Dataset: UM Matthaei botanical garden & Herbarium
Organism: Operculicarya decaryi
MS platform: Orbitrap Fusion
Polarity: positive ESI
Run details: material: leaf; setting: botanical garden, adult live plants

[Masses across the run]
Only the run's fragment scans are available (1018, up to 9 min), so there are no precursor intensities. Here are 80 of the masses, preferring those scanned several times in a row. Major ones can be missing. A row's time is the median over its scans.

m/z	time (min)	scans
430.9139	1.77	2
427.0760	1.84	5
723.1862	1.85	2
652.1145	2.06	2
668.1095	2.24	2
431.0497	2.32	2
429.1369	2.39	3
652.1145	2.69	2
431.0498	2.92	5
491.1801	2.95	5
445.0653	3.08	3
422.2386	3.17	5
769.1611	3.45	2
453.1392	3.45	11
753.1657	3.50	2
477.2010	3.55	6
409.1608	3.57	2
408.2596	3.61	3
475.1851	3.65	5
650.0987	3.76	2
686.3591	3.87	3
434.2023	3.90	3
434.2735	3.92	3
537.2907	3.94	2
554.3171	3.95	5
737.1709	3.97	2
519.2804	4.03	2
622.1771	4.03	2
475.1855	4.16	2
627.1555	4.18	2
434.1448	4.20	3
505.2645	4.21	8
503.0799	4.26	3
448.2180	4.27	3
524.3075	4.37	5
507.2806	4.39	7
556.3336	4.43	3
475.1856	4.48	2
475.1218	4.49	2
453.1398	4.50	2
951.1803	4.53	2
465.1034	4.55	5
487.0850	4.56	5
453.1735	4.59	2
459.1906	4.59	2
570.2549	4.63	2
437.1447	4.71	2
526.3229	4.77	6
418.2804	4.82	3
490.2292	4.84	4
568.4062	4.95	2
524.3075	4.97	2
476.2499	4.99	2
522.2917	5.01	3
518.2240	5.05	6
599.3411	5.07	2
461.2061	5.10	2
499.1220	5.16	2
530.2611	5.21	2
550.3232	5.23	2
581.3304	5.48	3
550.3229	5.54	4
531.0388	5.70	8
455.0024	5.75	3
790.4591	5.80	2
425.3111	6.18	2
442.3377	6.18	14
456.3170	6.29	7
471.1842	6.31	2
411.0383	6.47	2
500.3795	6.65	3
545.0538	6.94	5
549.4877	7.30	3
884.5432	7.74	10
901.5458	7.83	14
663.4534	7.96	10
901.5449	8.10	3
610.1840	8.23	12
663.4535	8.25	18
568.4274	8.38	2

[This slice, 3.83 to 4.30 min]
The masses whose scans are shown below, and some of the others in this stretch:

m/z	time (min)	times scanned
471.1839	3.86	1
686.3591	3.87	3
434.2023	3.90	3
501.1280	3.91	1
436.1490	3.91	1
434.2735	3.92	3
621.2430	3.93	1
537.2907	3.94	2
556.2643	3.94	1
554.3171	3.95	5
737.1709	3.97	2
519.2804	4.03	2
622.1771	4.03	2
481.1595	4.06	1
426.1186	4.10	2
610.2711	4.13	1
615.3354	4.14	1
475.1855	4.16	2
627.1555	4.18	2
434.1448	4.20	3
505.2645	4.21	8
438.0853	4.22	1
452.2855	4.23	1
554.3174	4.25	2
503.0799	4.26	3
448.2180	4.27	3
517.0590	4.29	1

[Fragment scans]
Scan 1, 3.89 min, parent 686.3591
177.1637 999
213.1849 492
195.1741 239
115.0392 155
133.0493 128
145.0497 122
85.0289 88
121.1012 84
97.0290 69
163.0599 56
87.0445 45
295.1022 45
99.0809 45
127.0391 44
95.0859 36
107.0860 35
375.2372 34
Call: C30H56NO16+; most likely C30H52O16 as [M+NH4]+. No structure assigned. Estimated probability 0.99.
Assigned peaks:
295.1022 C11H19O9+
213.1849 C13H25O2+
195.1741 C13H23O+
177.1637 C13H21+
163.0599 C6H11O5+
145.0497 C6H9O4+
133.0493 C5H9O4+
127.0391 C6H7O3+
121.1012 C9H13+
115.0392 C5H7O3+
99.0809 C6H11O+
97.0290 C5H5O2+
87.0445 C4H7O2+
85.0289 C4H5O2+

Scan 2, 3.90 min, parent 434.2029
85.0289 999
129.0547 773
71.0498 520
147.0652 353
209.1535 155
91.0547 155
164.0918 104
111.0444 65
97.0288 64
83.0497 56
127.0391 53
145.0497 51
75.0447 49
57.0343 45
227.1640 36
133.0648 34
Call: C19H32NO10+; most likely C19H28O10 as [M+NH4]+. No structure assigned. Estimated probability 1.00. Likely class: Organooxygen compounds.
Chance of each structure for C19H28O10 [M+NH4]+:
hydrangeifolin I, CC1OC(OCC2OC(OCc3ccccc3)C(O)C(O)C2O)C(O)C(O)C1O 0.15
CC1OC(OC2C(OCc3ccccc3)OC(CO)C(O)C2O)C(O)C(O)C1O 0.12
not listed 0.73
Assigned peaks:
209.1535 C13H21O2+
164.0918 C6H14NO4+
147.0652 C6H11O4+
145.0497 C6H9O4+
129.0547 C6H9O3+
127.0391 C6H7O3+
111.0444 C6H7O2+
97.0288 C5H5O2+
91.0547 C7H7+
85.0289 C4H5O2+
83.0497 C5H7O+
75.0447 C3H7O2+
71.0498 C4H7O+
57.0343 C3H5O+

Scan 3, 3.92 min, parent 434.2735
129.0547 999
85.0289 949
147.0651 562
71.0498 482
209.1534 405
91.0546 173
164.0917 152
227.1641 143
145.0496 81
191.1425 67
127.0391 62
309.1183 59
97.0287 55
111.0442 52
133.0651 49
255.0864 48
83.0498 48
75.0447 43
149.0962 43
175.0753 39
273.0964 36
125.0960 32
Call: C21H40NO8+; most likely C21H36O8 as [M+NH4]+. No structure assigned. This scan alone may not settle the call. Estimated probability 0.72.
Assigned peaks:
227.1641 C13H23O3+
209.1534 C13H21O2+
191.1425 C13H19O+
164.0917 C6H14NO4+
149.0962 C10H13O+
147.0651 C6H11O4+
145.0496 C6H9O4+
133.0651 C9H9O+
129.0547 C6H9O3+
127.0391 C6H7O3+
111.0442 C6H7O2+
97.0287 C5H5O2+
91.0546 C7H7+
85.0289 C4H5O2+
83.0498 C5H7O+
75.0447 C3H7O2+
71.0498 C4H7O+

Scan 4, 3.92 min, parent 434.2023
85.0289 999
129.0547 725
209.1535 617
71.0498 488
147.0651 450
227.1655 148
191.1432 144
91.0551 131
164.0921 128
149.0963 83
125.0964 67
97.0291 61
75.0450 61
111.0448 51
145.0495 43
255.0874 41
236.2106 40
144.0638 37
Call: C19H32NO10+; most likely C19H28O10 as [M+NH4]+. No structure assigned. Estimated probability 0.96. Likely class: Organooxygen compounds.
Chance of each structure for C19H28O10 [M+NH4]+:
hydrangeifolin I, CC1OC(OCC2OC(OCc3ccccc3)C(O)C(O)C2O)C(O)C(O)C1O 0.15
CC1OC(OC2C(OCc3ccccc3)OC(CO)C(O)C2O)C(O)C(O)C1O 0.12
not listed 0.73
Assigned peaks:
255.0874 C12H15O6+
227.1655 C13H23O3+
209.1535 C13H21O2+
191.1432 C13H19O+
164.0921 C6H14NO4+
149.0963 C10H13O+
147.0651 C6H11O4+
145.0495 C6H9O4+
129.0547 C6H9O3+
125.0964 C8H13O+
111.0448 C6H7O2+
97.0291 C5H5O2+
91.0551 C7H7+
85.0289 C4H5O2+
75.0450 C3H7O2+
71.0498 C4H7O+

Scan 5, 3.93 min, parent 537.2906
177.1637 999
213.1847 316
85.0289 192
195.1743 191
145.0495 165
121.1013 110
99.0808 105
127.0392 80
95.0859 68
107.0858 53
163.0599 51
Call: Composition C25H45O12+; not identified further. Estimated probability 0.99.
Assigned peaks:
213.1847 C13H25O2+
195.1743 C13H23O+
177.1637 C13H21+
163.0599 C6H11O5+
145.0495 C6H9O4+
127.0392 C6H7O3+
121.1013 C9H13+
107.0858 C8H11+
99.0808 C6H11O+
95.0859 C7H11+
85.0289 C4H5O2+

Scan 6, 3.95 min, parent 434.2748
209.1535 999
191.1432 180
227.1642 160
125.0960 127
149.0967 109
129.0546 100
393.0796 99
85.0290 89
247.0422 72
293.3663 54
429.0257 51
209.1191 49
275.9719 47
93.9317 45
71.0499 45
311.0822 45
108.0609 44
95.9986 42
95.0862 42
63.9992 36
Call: C21H40NO8+; most likely C21H36O8 as [M+NH4]+. No structure assigned. Estimated probability 0.78.
Assigned peaks:
227.1642 C13H23O3+
209.1535 C13H21O2+
191.1432 C13H19O+
149.0967 C10H13O+
129.0546 C6H9O3+
125.0960 C8H13O+
95.0862 C7H11+
85.0290 C4H5O2+
71.0499 C4H7O+

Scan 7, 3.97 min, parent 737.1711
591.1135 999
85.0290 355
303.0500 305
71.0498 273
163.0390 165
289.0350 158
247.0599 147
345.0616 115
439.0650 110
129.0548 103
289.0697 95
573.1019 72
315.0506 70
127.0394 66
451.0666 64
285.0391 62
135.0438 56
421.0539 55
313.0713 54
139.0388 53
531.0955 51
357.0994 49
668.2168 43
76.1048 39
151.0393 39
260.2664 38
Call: C36H33O17+; most likely C36H32O17 as [M+H]+. No structure assigned. Estimated probability 0.98.
Assigned peaks:
591.1135 C30H23O13+
573.1019 C30H21O12+
531.0955 C28H19O11+
451.0666 C23H15O10+
439.0650 C22H15O10+
357.0994 C19H17O7+
345.0616 C17H13O8+
315.0506 C16H11O7+
313.0713 C17H13O6+
303.0500 C15H11O7+
289.0697 C15H13O6+
289.0350 C14H9O7+
285.0391 C15H9O6+
247.0599 C13H11O5+
163.0390 C9H7O3+
139.0388 C7H7O3+
135.0438 C8H7O2+
129.0548 C6H9O3+
127.0394 C6H7O3+
85.0290 C4H5O2+
71.0498 C4H7O+

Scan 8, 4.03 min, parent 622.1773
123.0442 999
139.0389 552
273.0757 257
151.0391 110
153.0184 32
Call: C28H32NO15+; most likely C28H28O15 as [M+NH4]+. No structure assigned. Estimated probability 0.99.
Chance of each structure for C28H28O15 [M+NH4]+:
O=C(OC1Cc2c(OC3OC(CO)C(O)C(O)C3O)cc(O)cc2OC1c1ccc(O)c(O)c1)c1cc(O)c(O)c(O)c1 0.12
O=C(OC1Cc2c(O)cc(O)cc2OC1c1ccc(O)c(O)c1)c1cc(O)c(O)c(OC2OC(CO)C(O)C(O)C2O)c1 0.06
O=C(OC1Cc2c(O)cc(O)cc2OC1c1ccc(O)c(OC2OC(CO)C(O)C(O)C2O)c1)c1cc(O)c(O)c(O)c1 0.06
O=C(OC1Cc2c(O)cc(OC3OC(CO)C(O)C(O)C3O)cc2OC1c1ccc(O)c(O)c1)c1cc(O)c(O)c(O)c1 (in silico) 0.04
not listed 0.72
Assigned peaks:
273.0757 C15H13O5+
151.0391 C8H7O3+
139.0389 C7H7O3+
123.0442 C7H7O2+

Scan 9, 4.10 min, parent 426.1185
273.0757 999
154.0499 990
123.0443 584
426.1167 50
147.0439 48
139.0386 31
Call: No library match. Tentative formulas, best first: C22H20NO8+, score 0.89; C23H24NO3S2+, score 0.09. Under C22H20NO8+: fragments: 273.0757 C15H13O5+, 154.0499 C7H8NO3+, 147.0439 C9H7O2+, 123.0443 C7H7O2+.

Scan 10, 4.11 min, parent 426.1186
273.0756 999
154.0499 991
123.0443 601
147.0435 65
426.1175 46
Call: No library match. Tentative formulas, best first: C22H20NO8+, score 0.89. Under C22H20NO8+: assigned ions: 273.0756 C15H13O5+, 154.0499 C7H8NO3+, 147.0435 C9H7O2+, 123.0443 C7H7O2+.

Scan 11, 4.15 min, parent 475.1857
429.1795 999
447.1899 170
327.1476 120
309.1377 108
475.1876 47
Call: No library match. Tentative formulas, best first: C27H27N2O6+, score 0.68; C18H37O10P2+, score 0.23. The first would be C27H26N2O6 as [M+H]+. Under C27H27N2O6+: fragments: 447.1899 C26H27N2O5+, 429.1795 C26H25N2O4+, 309.1377 C22H17N2+. Precursor loses CO to 447.1899, CH2O2 to 429.1795.

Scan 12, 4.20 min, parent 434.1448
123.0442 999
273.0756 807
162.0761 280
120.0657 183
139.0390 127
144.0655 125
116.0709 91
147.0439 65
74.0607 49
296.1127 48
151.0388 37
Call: C21H24NO9+; most likely C21H23NO9 as [M+H]+. No structure assigned. Estimated probability 0.93.
Assigned peaks:
296.1127 C14H18NO6+
273.0756 C15H13O5+
162.0761 C6H12NO4+
147.0439 C9H7O2+
144.0655 C6H10NO3+
139.0390 C7H7O3+
123.0442 C7H7O2+
120.0657 C4H10NO3+
116.0709 C5H10NO2+
74.0607 C3H8NO+

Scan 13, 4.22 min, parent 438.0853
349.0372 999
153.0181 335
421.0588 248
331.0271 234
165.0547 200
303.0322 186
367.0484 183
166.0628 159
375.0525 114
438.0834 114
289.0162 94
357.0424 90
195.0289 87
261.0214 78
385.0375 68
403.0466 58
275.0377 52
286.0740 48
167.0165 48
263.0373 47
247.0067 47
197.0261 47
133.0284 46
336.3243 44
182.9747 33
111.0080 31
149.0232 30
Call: Tentative composition C19H20NO9S+. Estimated probability 0.89.
Assigned peaks:
438.0834 precursor
421.0588 C19H17O9S+
385.0375 C19H13O7S+
375.0525 C18H15O7S+
367.0484 C16H15O8S+
357.0424 C18H13O6S+
349.0372 C16H13O7S+
331.0271 C16H11O6S+
303.0322 C15H11O5S+
289.0162 C14H9O5S+
286.0740 C12H16NO5S+
275.0377 C14H11O4S+
263.0373 C13H11O4S+
261.0214 C13H9O4S+
247.0067 C12H7O4S+
195.0289 C9H7O5+
167.0165 C8H7O2S+
166.0628 C9H10O3+•
165.0547 C9H9O3+
153.0181 C7H5O4+
133.0284 C8H5O2+

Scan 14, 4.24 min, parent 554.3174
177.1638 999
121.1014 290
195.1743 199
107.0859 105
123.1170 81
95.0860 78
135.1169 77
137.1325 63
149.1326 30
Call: Tentatively CC1=C(CCC(C)OC2OC(CO)C(O)C(O)C2O)C(C)(C)CC(OC2OC(CO)C(O)C(O)C2O)C1 or a related isomer (C25H44O12, [M+NH4]+). Estimated probability 0.50.
Assigned peaks:
195.1743 C13H23O+
177.1638 C13H21+
137.1325 C10H17+
135.1169 C10H15+
123.1170 C9H15+
121.1014 C9H13+
107.0859 C8H11+
95.0860 C7H11+

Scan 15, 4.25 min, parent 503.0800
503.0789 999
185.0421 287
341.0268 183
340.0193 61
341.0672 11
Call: Tentatively Myricetin-3-O-galactoside, O=c1c(OC2OC(CO)C(O)C(O)C2O)c(-c2cc(O)c(O)c(O)c2)oc2cc(O)cc(O)c12 or a related isomer (C21H20O13, [M+Na]+). Estimated probability 0.65.
Assigned peaks:
503.0789 precursor
341.0268 C15H10NaO8+
340.0193 C15H9NaO8+•
185.0421 C6H10NaO5+

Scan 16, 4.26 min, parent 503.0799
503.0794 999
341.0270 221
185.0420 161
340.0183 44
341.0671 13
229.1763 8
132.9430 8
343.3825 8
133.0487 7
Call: Tentatively Myricetin-3-O-galactoside, O=c1c(OC2OC(CO)C(O)C(O)C2O)c(-c2cc(O)c(O)c(O)c2)oc2cc(O)cc(O)c12 or a related isomer (C21H20O13, [M+Na]+). Estimated probability 0.65.
Assigned peaks:
503.0794 precursor
341.0671 C18H13O7+
341.0270 C15H10NaO8+
340.0183 C15H9NaO8+•
185.0420 C6H10NaO5+

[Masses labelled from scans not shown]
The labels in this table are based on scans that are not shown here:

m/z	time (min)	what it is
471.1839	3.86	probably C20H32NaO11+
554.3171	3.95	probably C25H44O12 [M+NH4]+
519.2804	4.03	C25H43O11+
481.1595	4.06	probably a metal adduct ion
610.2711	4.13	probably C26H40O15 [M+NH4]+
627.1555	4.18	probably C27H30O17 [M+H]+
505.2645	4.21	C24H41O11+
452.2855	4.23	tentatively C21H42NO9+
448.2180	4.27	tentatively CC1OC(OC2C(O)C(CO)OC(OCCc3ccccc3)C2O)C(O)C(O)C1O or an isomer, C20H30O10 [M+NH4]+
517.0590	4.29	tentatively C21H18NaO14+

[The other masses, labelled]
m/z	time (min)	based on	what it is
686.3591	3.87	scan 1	probably C30H52O16 [M+NH4]+
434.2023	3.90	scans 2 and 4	probably C19H28O10 [M+NH4]+
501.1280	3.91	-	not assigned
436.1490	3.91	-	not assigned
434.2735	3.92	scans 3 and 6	probably C21H36O8 [M+NH4]+
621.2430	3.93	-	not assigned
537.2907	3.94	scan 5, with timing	probably [M+H]+ of the molecule that gives 554.3171 (C25H44O12)
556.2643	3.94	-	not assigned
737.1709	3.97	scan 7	probably C36H32O17 [M+H]+
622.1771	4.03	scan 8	probably C28H28O15 [M+NH4]+
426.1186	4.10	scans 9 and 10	not assigned
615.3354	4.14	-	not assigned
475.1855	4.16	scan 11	not assigned
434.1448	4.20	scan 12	probably C21H23NO9 [M+H]+
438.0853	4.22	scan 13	tentatively C19H20NO9S+
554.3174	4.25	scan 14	tentatively CC1=C(CCC(C)OC2OC(CO)C(O)C(O)C2O)C(C)(C)CC(OC2OC(CO)C(O)C(O)C2O)C1 or an isomer, C25H44O12 [M+NH4]+
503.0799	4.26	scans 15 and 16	tentatively Myricetin-3-O-galactoside or an isomer, C21H20O13 [M+Na]+

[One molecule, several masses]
- At 3.95 min, 2 masses probably come from one molecule, C25H44O12: 554.3171 [M+NH4]+ and 537.2907 [M+H]+.